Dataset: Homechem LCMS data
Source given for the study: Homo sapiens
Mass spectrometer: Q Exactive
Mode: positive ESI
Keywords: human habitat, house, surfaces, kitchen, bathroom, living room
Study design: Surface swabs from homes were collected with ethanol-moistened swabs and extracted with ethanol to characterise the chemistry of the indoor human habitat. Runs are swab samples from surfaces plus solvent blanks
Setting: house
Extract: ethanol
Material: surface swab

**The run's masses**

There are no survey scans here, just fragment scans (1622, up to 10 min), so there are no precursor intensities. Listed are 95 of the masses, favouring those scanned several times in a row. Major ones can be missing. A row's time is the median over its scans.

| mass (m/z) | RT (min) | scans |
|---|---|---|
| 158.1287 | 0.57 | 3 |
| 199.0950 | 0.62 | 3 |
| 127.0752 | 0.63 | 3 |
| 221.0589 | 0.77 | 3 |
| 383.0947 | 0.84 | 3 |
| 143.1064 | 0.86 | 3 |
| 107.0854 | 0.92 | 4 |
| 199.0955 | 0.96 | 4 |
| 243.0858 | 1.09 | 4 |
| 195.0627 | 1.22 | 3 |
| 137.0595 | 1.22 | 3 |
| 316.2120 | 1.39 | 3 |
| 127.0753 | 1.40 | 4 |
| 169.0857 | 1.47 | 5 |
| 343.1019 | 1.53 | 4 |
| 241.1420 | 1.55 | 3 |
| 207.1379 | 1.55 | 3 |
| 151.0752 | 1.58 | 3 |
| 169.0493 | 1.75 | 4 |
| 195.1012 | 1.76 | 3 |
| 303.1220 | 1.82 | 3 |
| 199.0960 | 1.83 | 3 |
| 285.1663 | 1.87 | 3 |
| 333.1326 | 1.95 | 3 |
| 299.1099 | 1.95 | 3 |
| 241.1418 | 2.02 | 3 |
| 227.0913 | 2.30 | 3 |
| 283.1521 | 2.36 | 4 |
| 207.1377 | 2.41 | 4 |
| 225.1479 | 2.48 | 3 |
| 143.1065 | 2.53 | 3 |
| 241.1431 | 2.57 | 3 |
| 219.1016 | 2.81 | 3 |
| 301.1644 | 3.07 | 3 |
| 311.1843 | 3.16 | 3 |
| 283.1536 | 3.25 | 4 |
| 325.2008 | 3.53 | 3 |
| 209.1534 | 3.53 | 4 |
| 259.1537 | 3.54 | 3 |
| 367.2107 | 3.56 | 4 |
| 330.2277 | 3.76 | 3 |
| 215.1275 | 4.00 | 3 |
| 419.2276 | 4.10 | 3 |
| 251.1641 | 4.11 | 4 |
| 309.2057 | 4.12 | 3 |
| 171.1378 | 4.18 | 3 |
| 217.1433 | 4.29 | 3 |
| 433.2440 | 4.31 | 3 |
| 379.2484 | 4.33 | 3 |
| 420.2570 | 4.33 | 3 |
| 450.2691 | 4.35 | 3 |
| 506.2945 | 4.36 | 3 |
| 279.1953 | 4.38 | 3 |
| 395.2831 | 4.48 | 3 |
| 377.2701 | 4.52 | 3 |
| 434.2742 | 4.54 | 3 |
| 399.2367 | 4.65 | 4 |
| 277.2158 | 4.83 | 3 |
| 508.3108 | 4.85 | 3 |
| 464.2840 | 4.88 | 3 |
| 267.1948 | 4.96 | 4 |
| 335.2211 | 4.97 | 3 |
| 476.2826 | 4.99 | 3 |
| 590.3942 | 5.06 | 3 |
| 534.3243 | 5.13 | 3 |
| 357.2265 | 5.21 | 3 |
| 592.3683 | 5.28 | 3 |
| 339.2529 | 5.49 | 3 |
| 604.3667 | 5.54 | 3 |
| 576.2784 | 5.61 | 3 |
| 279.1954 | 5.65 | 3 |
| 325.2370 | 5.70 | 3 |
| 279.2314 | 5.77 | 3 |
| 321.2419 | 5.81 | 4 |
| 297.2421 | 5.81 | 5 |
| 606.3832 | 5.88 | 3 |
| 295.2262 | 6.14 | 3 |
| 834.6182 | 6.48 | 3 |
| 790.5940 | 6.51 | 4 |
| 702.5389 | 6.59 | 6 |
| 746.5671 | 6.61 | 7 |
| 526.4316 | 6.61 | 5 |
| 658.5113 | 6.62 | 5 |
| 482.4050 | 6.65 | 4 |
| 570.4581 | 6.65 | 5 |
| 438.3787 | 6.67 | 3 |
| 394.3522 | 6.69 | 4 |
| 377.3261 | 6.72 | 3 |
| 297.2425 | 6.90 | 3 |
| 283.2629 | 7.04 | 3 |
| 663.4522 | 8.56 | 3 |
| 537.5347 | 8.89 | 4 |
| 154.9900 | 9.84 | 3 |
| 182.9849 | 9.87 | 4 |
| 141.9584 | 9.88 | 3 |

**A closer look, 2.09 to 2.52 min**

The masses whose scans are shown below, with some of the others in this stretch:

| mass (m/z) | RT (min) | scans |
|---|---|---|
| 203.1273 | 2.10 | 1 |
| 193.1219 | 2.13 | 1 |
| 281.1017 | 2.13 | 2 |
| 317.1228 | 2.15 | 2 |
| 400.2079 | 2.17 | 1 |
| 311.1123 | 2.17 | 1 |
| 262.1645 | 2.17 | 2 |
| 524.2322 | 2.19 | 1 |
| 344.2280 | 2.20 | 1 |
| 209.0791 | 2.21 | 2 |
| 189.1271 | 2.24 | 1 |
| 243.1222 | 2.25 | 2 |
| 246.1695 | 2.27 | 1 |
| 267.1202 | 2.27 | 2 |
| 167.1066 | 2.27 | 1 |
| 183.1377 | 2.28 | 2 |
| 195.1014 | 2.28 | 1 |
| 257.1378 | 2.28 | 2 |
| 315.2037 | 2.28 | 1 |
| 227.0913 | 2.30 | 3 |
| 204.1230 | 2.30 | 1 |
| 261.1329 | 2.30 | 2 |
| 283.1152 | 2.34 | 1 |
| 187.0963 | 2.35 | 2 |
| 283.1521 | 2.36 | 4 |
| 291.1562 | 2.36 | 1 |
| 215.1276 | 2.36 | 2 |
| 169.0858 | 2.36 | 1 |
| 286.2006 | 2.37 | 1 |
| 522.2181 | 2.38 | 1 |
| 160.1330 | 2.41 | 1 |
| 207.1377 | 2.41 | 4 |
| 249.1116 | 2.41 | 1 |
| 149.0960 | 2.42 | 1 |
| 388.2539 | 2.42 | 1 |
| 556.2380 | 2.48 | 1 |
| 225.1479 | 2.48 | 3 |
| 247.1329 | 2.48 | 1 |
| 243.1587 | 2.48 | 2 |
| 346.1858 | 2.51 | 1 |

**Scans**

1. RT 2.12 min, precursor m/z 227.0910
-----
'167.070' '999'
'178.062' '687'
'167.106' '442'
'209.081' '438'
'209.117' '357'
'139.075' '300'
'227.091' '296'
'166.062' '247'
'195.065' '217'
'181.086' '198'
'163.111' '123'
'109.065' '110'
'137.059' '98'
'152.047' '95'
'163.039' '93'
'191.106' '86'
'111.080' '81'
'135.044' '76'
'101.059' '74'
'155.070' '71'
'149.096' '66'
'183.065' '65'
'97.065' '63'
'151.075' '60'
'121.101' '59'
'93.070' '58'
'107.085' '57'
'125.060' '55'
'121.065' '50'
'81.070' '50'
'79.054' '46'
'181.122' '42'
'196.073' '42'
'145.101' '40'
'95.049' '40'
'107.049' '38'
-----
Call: Ion formula C11H15O5+; adduct and structure open.
Peaks:
- 227.091 C11H15O5+ (precursor)
- 209.081 C11H13O4+
- 195.065 C10H11O4+
- 183.065 C9H11O4+
- 181.086 C10H13O3+
- 178.062 C10H10O3+•
- 167.070 C9H11O3+
- 166.062 C9H10O3+•
- 163.039 C9H7O3+
- 155.070 C8H11O3+
- 151.075 C9H11O2+
- 149.096 C10H13O+
- 139.075 C8H11O2+
- 137.059 C8H9O2+
- 135.044 C8H7O2+
- 125.060 C7H9O2+
- 121.065 C8H9O+
- 111.080 C7H11O+
- 109.065 C7H9O+
- 107.085 C8H11+
- 101.059 C5H9O2+
- 97.065 C6H9O+
- 93.070 C7H9+
- 81.070 C6H9+
- 79.054 C6H7+

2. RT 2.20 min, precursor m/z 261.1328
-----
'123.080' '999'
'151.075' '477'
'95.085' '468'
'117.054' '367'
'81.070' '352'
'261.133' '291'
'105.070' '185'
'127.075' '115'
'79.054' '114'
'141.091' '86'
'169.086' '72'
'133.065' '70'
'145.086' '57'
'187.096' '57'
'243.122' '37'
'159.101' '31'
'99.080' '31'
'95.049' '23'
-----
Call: Ion formula C12H21O6+; adduct and structure open.
Peaks:
- 261.133 C12H21O6+ (precursor)
- 187.096 C9H15O4+
- 169.086 C9H13O3+
- 151.075 C9H11O2+
- 145.086 C7H13O3+
- 141.091 C8H13O2+
- 133.065 C9H9O+
- 127.075 C7H11O2+
- 117.054 C5H9O3+
- 105.070 C8H9+
- 95.085 C7H11+
- 81.070 C6H9+
- 79.054 C6H7+

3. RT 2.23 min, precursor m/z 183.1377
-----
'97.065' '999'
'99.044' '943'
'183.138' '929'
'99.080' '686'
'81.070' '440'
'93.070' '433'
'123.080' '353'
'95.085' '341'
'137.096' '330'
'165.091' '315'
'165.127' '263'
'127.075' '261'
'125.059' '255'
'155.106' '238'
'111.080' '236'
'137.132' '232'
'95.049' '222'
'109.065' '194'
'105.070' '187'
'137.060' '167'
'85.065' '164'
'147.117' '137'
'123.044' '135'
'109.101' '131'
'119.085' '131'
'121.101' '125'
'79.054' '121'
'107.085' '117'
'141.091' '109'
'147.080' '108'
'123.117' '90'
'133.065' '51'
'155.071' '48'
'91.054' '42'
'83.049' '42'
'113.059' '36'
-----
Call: Ion formula C11H19O2+; adduct and structure open.
Peaks:
- 183.138 C11H19O2+ (precursor)
- 165.127 C11H17O+
- 155.106 C9H15O2+
- 147.117 C11H15+
- 141.091 C8H13O2+
- 137.132 C10H17+
- 137.096 C9H13O+
- 127.075 C7H11O2+
- 125.059 C7H9O2+
- 123.117 C9H15+
- 119.085 C9H11+
- 111.080 C7H11O+
- 109.101 C8H13+
- 109.065 C7H9O+
- 107.085 C8H11+
- 105.070 C8H9+
- 99.080 C6H11O+
- 99.044 C5H7O2+
- 97.065 C6H9O+
- 95.085 C7H11+
- 95.049 C6H7O+
- 93.070 C7H9+
- 91.054 C7H7+
- 85.065 C5H9O+
- 83.049 C5H7O+
- 81.070 C6H9+
- 79.054 C6H7+

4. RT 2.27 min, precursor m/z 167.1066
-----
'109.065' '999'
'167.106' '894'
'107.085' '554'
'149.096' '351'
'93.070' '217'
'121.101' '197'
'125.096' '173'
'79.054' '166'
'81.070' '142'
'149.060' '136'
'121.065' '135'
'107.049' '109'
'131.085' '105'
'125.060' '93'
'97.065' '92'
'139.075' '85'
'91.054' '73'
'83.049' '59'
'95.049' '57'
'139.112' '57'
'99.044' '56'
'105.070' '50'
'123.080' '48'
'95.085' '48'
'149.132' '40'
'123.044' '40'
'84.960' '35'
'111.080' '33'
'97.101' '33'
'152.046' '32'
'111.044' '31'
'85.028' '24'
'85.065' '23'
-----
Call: Ion formula C10H15O2+; adduct and structure open.
Peaks:
- 167.106 C10H15O2+ (precursor)
- 149.096 C10H13O+
- 139.112 C9H15O+
- 139.075 C8H11O2+
- 131.085 C10H11+
- 125.060 C7H9O2+
- 121.065 C8H9O+
- 109.065 C7H9O+
- 107.085 C8H11+
- 107.049 C7H7O+
- 105.070 C8H9+
- 99.044 C5H7O2+
- 97.065 C6H9O+
- 95.085 C7H11+
- 95.049 C6H7O+
- 93.070 C7H9+
- 91.054 C7H7+
- 83.049 C5H7O+
- 81.070 C6H9+
- 79.054 C6H7+

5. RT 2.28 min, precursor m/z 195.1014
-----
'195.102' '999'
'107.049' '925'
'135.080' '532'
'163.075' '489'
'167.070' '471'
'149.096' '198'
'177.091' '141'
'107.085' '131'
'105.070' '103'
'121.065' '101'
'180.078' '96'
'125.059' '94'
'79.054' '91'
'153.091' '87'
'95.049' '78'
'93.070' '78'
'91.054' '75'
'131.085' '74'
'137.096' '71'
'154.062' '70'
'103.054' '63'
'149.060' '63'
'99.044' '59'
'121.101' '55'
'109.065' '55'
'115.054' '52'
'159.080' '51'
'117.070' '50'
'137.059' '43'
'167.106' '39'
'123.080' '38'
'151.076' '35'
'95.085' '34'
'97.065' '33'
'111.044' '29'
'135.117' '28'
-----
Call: Ion formula C11H15O3+; adduct and structure open.
Peaks:
- 195.102 C11H15O3+ (precursor)
- 180.078 C10H12O3+•
- 177.091 C11H13O2+
- 167.106 C10H15O2+
- 167.070 C9H11O3+
- 163.075 C10H11O2+
- 159.080 C11H11O+
- 153.091 C9H13O2+
- 149.096 C10H13O+
- 149.060 C9H9O2+
- 137.096 C9H13O+
- 137.059 C8H9O2+
- 131.085 C10H11+
- 125.059 C7H9O2+
- 121.065 C8H9O+
- 117.070 C9H9+
- 115.054 C9H7+
- 109.065 C7H9O+
- 107.085 C8H11+
- 107.049 C7H7O+
- 105.070 C8H9+
- 103.054 C8H7+
- 99.044 C5H7O2+
- 95.049 C6H7O+
- 93.070 C7H9+
- 91.054 C7H7+
- 79.054 C6H7+

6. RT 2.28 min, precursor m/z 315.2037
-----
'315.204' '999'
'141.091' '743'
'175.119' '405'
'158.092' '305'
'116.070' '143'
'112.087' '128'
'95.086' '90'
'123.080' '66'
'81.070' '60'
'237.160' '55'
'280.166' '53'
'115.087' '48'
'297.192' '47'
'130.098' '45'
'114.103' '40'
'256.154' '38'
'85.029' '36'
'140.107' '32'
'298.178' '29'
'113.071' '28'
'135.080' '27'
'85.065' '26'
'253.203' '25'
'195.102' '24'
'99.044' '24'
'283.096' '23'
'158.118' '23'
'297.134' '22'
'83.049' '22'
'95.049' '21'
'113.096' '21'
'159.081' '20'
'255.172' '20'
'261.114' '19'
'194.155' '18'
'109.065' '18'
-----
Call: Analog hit: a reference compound | CCCC=CC(=O)NC(CCCNC(=N)N)C(=O)O | [M+H]+ | delta +44.0262 | +C2H4O. Ion C14H27N4O4+, neutral C14H26N4O4. Treat the relationship as a lead only.
Peaks:
- 315.204 C14H27N4O4+ (precursor)
- 297.192 C14H25N4O3+
- 256.154 C13H22NO4+
- 237.160 C13H21N2O2+
- 175.119 C6H15N4O2+
- 158.092 C6H12N3O2+
- 141.091 C8H13O2+
- 130.098 C5H12N3O+
- 116.070 C5H10NO2+
- 115.087 C5H11N2O+
- 114.103 C5H12N3+
- 113.096 C7H13O+
- 113.071 C5H9N2O+
- 112.087 C5H10N3+

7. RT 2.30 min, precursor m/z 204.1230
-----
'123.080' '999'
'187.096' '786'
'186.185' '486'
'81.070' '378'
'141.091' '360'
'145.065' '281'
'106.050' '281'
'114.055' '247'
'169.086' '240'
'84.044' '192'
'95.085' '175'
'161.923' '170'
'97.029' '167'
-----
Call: Ion formula C9H18NO4+; adduct and structure open.
Peaks:
- 187.096 C9H15O4+
- 169.086 C9H13O3+
- 141.091 C8H13O2+
- 97.029 C5H5O2+
- 95.085 C7H11+
- 81.070 C6H9+

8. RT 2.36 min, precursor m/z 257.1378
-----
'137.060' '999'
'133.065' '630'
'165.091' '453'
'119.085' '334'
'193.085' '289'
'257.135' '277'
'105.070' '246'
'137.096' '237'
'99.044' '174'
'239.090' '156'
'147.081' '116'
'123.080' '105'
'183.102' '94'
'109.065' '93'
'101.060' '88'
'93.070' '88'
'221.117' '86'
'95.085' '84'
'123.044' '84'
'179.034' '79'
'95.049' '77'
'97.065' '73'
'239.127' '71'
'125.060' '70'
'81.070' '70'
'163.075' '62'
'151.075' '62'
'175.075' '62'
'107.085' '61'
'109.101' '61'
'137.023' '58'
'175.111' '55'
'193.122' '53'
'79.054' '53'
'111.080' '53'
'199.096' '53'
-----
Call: Likely formula C13H20O5 ([M+H]+, ion C13H21O5+).
Candidates for C13H20O5 [M+H]+, with the chance of each:
- 2-[4-(3-Hydroxypropyl)-2-methoxyphenoxy]-1,3-propanediol, COc1cc(CCCO)ccc1OC(CO)CO 0.17
- other 0.83
Peaks:
- 257.135 C13H21O5+ (precursor)
- 239.127 C13H19O4+
- 221.117 C13H17O3+
- 199.096 C10H15O4+
- 193.122 C12H17O2+
- 193.085 C11H13O3+
- 183.102 C10H15O3+
- 175.111 C12H15O+
- 175.075 C11H11O2+
- 165.091 C10H13O2+
- 163.075 C10H11O2+
- 151.075 C9H11O2+
- 147.081 C10H11O+
- 137.096 C9H13O+
- 137.060 C8H9O2+
- 137.023 C7H5O3+
- 133.065 C9H9O+
- 125.060 C7H9O2+
- 123.044 C7H7O2+
- 119.085 C9H11+
- 111.080 C7H11O+
- 109.101 C8H13+
- 109.065 C7H9O+
- 107.085 C8H11+
- 105.070 C8H9+
- 101.060 C5H9O2+
- 99.044 C5H7O2+
- 97.065 C6H9O+
- 95.085 C7H11+
- 95.049 C6H7O+
- 93.070 C7H9+
- 81.070 C6H9+
- 79.054 C6H7+

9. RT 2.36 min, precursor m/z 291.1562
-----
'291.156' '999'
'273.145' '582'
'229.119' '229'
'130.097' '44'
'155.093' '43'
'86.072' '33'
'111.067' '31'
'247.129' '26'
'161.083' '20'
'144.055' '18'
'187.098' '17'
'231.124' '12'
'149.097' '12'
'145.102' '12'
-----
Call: Tentative formulas, best first: C13H19N6O2+, score 0.88; C15H24NaO4+, score 0.11. The first would be C13H18N6O2 as [M+H]+. Assuming C13H19N6O2+: assigned product ions: 273.145 C13H17N6O+, 247.129 C11H15N6O+, 229.119 C11H13N6+, 155.093 C6H11N4O+, 130.097 C5H12N3O+, 111.067 C4H7N4+. Precursor loses H2O to 273.145.

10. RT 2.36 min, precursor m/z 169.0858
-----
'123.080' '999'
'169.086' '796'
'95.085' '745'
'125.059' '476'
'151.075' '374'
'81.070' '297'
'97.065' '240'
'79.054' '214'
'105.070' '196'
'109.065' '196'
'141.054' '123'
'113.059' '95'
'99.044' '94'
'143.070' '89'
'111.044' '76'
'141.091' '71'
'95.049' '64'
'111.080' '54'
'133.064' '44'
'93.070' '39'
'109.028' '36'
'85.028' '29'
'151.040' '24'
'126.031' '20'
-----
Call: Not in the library, but it fragments like Terrein (CCCC1CC(=O)C(=O)C1=O) offset by +14.0157 = +CH2. So [M+H]+ of C9H12O3. Suggests one more CH2 (methylated form or homolog). The formula is firmer than the structure.
Peaks:
- 169.086 C9H13O3+ (precursor)
- 151.075 C9H11O2+
- 141.091 C8H13O2+
- 133.064 C9H9O+
- 125.059 C7H9O2+
- 111.080 C7H11O+
- 111.044 C6H7O2+
- 109.065 C7H9O+
- 109.028 C6H5O2+
- 105.070 C8H9+
- 99.044 C5H7O2+
- 97.065 C6H9O+
- 95.085 C7H11+
- 95.049 C6H7O+
- 93.070 C7H9+
- 85.028 C4H5O2+
- 81.070 C6H9+
- 79.054 C6H7+

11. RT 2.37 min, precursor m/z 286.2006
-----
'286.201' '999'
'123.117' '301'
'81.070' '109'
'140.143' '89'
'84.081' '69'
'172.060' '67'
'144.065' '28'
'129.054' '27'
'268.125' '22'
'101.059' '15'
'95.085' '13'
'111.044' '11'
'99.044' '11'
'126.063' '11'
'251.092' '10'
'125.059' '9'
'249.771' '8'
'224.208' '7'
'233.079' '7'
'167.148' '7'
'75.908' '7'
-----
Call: Ion formula C15H28NO4+; adduct and structure open.
Peaks:
- 286.201 C15H28NO4+ (precursor)
- 172.060 C7H10NO4+
- 144.065 C6H10NO3+
- 140.143 C9H18N+
- 129.054 C6H9O3+
- 123.117 C9H15+
- 101.059 C5H9O2+
- 95.085 C7H11+
- 84.081 C5H10N+
- 81.070 C6H9+

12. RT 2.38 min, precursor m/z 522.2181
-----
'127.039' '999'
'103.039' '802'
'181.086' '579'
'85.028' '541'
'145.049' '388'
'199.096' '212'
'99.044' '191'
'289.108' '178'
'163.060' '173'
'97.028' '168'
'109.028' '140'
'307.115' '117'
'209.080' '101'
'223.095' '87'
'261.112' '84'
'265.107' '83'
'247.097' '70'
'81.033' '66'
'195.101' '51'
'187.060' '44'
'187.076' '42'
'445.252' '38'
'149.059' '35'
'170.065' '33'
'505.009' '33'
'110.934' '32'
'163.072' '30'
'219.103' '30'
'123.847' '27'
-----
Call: Likely formula C22H32O13 ([M+NH4]+, ion C22H36NO13+).
Peaks:
- 265.107 C14H17O5+
- 261.112 C15H17O4+
- 223.095 C12H15O4+
- 209.080 C11H13O4+
- 199.096 C10H15O4+
- 195.101 C11H15O3+
- 187.076 C12H11O2+
- 187.060 C8H11O5+
- 181.086 C10H13O3+
- 163.060 C6H11O5+
- 145.049 C6H9O4+
- 127.039 C6H7O3+
- 109.028 C6H5O2+
- 103.039 C4H7O3+
- 99.044 C5H7O2+
- 97.028 C5H5O2+
- 85.028 C4H5O2+
- 81.033 C5H5O+

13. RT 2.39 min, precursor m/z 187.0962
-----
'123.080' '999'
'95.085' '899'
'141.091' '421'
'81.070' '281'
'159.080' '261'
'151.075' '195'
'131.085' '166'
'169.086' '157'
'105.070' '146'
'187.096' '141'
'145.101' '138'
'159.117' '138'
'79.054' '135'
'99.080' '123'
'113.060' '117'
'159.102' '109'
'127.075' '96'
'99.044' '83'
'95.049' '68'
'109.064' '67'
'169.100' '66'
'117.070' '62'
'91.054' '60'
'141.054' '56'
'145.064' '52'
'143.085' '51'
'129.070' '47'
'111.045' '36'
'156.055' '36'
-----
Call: Likely formula C9H14O4 ([M+H]+, ion C9H15O4+).
Peaks:
- 187.096 C9H15O4+ (precursor)
- 169.086 C9H13O3+
- 159.102 C8H15O3+
- 151.075 C9H11O2+
- 141.091 C8H13O2+
- 141.054 C7H9O3+
- 127.075 C7H11O2+
- 113.060 C6H9O2+
- 109.064 C7H9O+
- 105.070 C8H9+
- 99.080 C6H11O+
- 99.044 C5H7O2+
- 95.085 C7H11+
- 95.049 C6H7O+
- 91.054 C7H7+
- 81.070 C6H9+
- 79.054 C6H7+

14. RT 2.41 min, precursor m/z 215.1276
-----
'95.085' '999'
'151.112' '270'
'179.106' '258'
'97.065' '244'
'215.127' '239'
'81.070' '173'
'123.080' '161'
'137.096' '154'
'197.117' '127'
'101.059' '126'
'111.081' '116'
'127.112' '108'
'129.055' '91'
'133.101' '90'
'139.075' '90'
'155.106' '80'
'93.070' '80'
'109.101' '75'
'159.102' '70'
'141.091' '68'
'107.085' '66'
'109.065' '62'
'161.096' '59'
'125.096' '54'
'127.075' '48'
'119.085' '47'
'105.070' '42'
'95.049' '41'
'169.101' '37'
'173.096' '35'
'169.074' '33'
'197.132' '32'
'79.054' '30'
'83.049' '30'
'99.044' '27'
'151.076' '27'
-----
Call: Ion formula C11H19O4+; adduct and structure open.
Peaks:
- 215.127 C11H19O4+ (precursor)
- 197.117 C11H17O3+
- 179.106 C11H15O2+
- 161.096 C11H13O+
- 159.102 C8H15O3+
- 155.106 C9H15O2+
- 151.112 C10H15O+
- 141.091 C8H13O2+
- 139.075 C8H11O2+
- 137.096 C9H13O+
- 133.101 C10H13+
- 129.055 C6H9O3+
- 127.112 C8H15O+
- 127.075 C7H11O2+
- 119.085 C9H11+
- 111.081 C7H11O+
- 109.101 C8H13+
- 109.065 C7H9O+
- 107.085 C8H11+
- 105.070 C8H9+
- 101.059 C5H9O2+
- 97.065 C6H9O+
- 95.085 C7H11+
- 95.049 C6H7O+
- 93.070 C7H9+
- 81.070 C6H9+

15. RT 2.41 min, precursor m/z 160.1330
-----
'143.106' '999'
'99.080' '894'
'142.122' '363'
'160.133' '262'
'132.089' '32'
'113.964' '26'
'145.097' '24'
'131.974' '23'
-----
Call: Ion formula C8H18NO2+; adduct and structure open.
Peaks:
- 160.133 C8H18NO2+ (precursor)
- 143.106 C8H15O2+
- 142.122 C8H16NO+
- 99.080 C6H11O+

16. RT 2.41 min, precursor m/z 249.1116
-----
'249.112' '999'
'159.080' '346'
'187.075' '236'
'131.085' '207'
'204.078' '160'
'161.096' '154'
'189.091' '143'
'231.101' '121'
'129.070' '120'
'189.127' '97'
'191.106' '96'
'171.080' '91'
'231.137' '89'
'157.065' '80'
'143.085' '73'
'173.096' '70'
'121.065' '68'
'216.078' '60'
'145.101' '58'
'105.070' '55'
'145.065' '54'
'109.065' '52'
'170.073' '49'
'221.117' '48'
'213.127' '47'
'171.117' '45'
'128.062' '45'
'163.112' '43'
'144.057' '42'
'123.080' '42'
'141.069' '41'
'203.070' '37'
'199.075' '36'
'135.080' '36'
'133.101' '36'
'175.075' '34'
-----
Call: Ion formula C14H17O4+; adduct and structure open.
Peaks:
- 249.112 C14H17O4+ (precursor)
- 231.101 C14H15O3+
- 221.117 C13H17O3+
- 216.078 C13H12O3+•
- 204.078 C12H12O3+•
- 203.070 C12H11O3+
- 199.075 C13H11O2+
- 191.106 C12H15O2+
- 189.091 C12H13O2+
- 187.075 C12H11O2+
- 175.075 C11H11O2+
- 173.096 C12H13O+
- 171.117 C13H15+
- 171.080 C12H11O+
- 170.073 C12H10O+•
- 163.112 C11H15O+
- 161.096 C11H13O+
- 159.080 C11H11O+
- 157.065 C11H9O+
- 145.101 C11H13+
- 145.065 C10H9O+
- 144.057 C10H8O+•
- 143.085 C11H11+
- 141.069 C11H9+
- 133.101 C10H13+
- 131.085 C10H11+
- 129.070 C10H9+
- 128.062 C10H8+•
- 121.065 C8H9O+
- 109.065 C7H9O+
- 105.070 C8H9+

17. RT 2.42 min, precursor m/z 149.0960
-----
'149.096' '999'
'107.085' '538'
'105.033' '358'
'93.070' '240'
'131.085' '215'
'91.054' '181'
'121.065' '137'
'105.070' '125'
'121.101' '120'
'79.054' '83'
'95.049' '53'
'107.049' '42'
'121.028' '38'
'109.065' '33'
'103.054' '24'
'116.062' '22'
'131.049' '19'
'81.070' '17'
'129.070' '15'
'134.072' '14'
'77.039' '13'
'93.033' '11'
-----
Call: Ion formula C10H13O+; adduct and structure open.
Peaks:
- 149.096 C10H13O+ (precursor)
- 131.085 C10H11+
- 121.065 C8H9O+
- 109.065 C7H9O+
- 107.085 C8H11+
- 107.049 C7H7O+
- 105.070 C8H9+
- 105.033 C7H5O+
- 103.054 C8H7+
- 95.049 C6H7O+
- 93.070 C7H9+
- 91.054 C7H7+
- 79.054 C6H7+

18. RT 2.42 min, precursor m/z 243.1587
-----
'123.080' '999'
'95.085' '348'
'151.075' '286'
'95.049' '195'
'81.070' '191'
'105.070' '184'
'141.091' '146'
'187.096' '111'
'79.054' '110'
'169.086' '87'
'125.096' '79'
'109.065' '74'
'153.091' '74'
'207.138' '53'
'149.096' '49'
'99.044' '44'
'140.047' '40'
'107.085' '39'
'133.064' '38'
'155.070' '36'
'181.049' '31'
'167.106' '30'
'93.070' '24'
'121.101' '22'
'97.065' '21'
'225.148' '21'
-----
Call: Likely formula C13H22O4 ([M+H]+, ion C13H23O4+).
Peaks:
- 207.138 C13H19O2+
- 187.096 C9H15O4+
- 169.086 C9H13O3+
- 153.091 C9H13O2+
- 149.096 C10H13O+
- 141.091 C8H13O2+
- 109.065 C7H9O+
- 105.070 C8H9+
- 99.044 C5H7O2+
- 95.085 C7H11+
- 95.049 C6H7O+
- 81.070 C6H9+
- 79.054 C6H7+

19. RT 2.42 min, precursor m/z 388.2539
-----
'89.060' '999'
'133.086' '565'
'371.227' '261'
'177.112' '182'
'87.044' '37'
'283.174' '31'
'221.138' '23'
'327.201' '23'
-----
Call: C16H34O9, seen as [M+NH4]+; assigned to Octaethylene glycol, OCCOCCOCCOCCOCCOCCOCCOCCO.
Candidates for C16H34O9 [M+NH4]+, with the chance of each:
- Octaethylene glycol, OCCOCCOCCOCCOCCOCCOCCOCCO 0.91
- other 0.09
Peaks:
- 371.227 C16H35O9+
- 177.112 C8H17O4+ (*CCOCCOCCOCCO)
- 133.086 C6H13O3+ (*CCOCCOCCO)
- 89.060 C4H9O2+ (*CCOCCO)

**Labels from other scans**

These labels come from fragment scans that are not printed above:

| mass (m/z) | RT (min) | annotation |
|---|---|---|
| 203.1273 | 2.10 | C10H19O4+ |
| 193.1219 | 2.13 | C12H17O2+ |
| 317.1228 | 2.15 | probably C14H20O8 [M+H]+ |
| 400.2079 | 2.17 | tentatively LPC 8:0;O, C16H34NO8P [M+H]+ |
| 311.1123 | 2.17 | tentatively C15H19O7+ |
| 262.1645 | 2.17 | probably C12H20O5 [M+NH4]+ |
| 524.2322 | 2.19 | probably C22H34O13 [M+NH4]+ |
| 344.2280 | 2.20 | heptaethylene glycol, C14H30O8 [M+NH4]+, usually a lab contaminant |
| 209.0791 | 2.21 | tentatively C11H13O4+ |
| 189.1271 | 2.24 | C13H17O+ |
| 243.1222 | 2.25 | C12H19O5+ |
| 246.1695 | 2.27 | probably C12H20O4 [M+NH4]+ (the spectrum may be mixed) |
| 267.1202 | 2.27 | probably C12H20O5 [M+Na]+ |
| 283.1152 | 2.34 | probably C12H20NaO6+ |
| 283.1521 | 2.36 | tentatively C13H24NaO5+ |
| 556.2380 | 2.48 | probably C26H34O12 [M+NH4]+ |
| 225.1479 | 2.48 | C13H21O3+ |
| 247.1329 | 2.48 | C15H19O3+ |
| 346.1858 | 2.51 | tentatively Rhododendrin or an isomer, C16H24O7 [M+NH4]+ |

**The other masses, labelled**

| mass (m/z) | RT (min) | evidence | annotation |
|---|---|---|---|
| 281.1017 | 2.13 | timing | probably [M+H-2H2O]+ of the molecule that gives 317.1228 (C14H20O8) |
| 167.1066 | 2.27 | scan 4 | C10H15O2+ |
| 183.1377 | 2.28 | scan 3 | C11H19O2+ |
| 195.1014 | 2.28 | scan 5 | C11H15O3+ |
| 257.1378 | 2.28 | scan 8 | probably C13H20O5 [M+H]+ |
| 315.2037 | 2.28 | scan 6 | probably C14H26N4O4 [M+H]+ |
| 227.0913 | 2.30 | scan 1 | C11H15O5+ |
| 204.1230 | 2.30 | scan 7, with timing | probably [M+NH4]+ of the molecule that gives 187.0963 (C9H14O4) |
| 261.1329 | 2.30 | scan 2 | C12H21O6+ |
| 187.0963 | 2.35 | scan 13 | probably C9H14O4 [M+H]+ |
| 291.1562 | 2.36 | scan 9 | not assigned |
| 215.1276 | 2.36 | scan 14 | C11H19O4+ |
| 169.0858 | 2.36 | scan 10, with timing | probably [M+H-H2O]+ of the molecule that gives 187.0963 (C9H14O4) |
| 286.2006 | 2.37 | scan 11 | C15H28NO4+ |
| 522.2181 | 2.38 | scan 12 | probably C22H32O13 [M+NH4]+ |
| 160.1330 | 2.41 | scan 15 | C8H18NO2+ |
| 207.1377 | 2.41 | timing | probably [M+H-2H2O]+ of the molecule that gives 243.1587 (C13H22O4) |
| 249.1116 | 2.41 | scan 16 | C14H17O4+ |
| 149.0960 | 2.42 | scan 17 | C10H13O+ |
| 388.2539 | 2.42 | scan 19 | Octaethylene glycol, C16H34O9 [M+NH4]+, usually a lab contaminant |
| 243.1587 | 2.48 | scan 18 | probably C13H22O4 [M+H]+ |

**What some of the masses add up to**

- At 2.15 min, 2 masses probably come from one molecule, C14H20O8: 317.1228 [M+H]+ and 281.1017 [M+H-2H2O]+.
- At 2.35 min, 3 masses probably come from one molecule, C9H14O4: 187.0963 [M+H]+, 204.1230 [M+NH4]+ and 169.0858 [M+H-H2O]+.
- At 2.48 min, 2 masses probably come from one molecule, C13H22O4: 243.1587 [M+H]+ and 207.1377 [M+H-2H2O]+.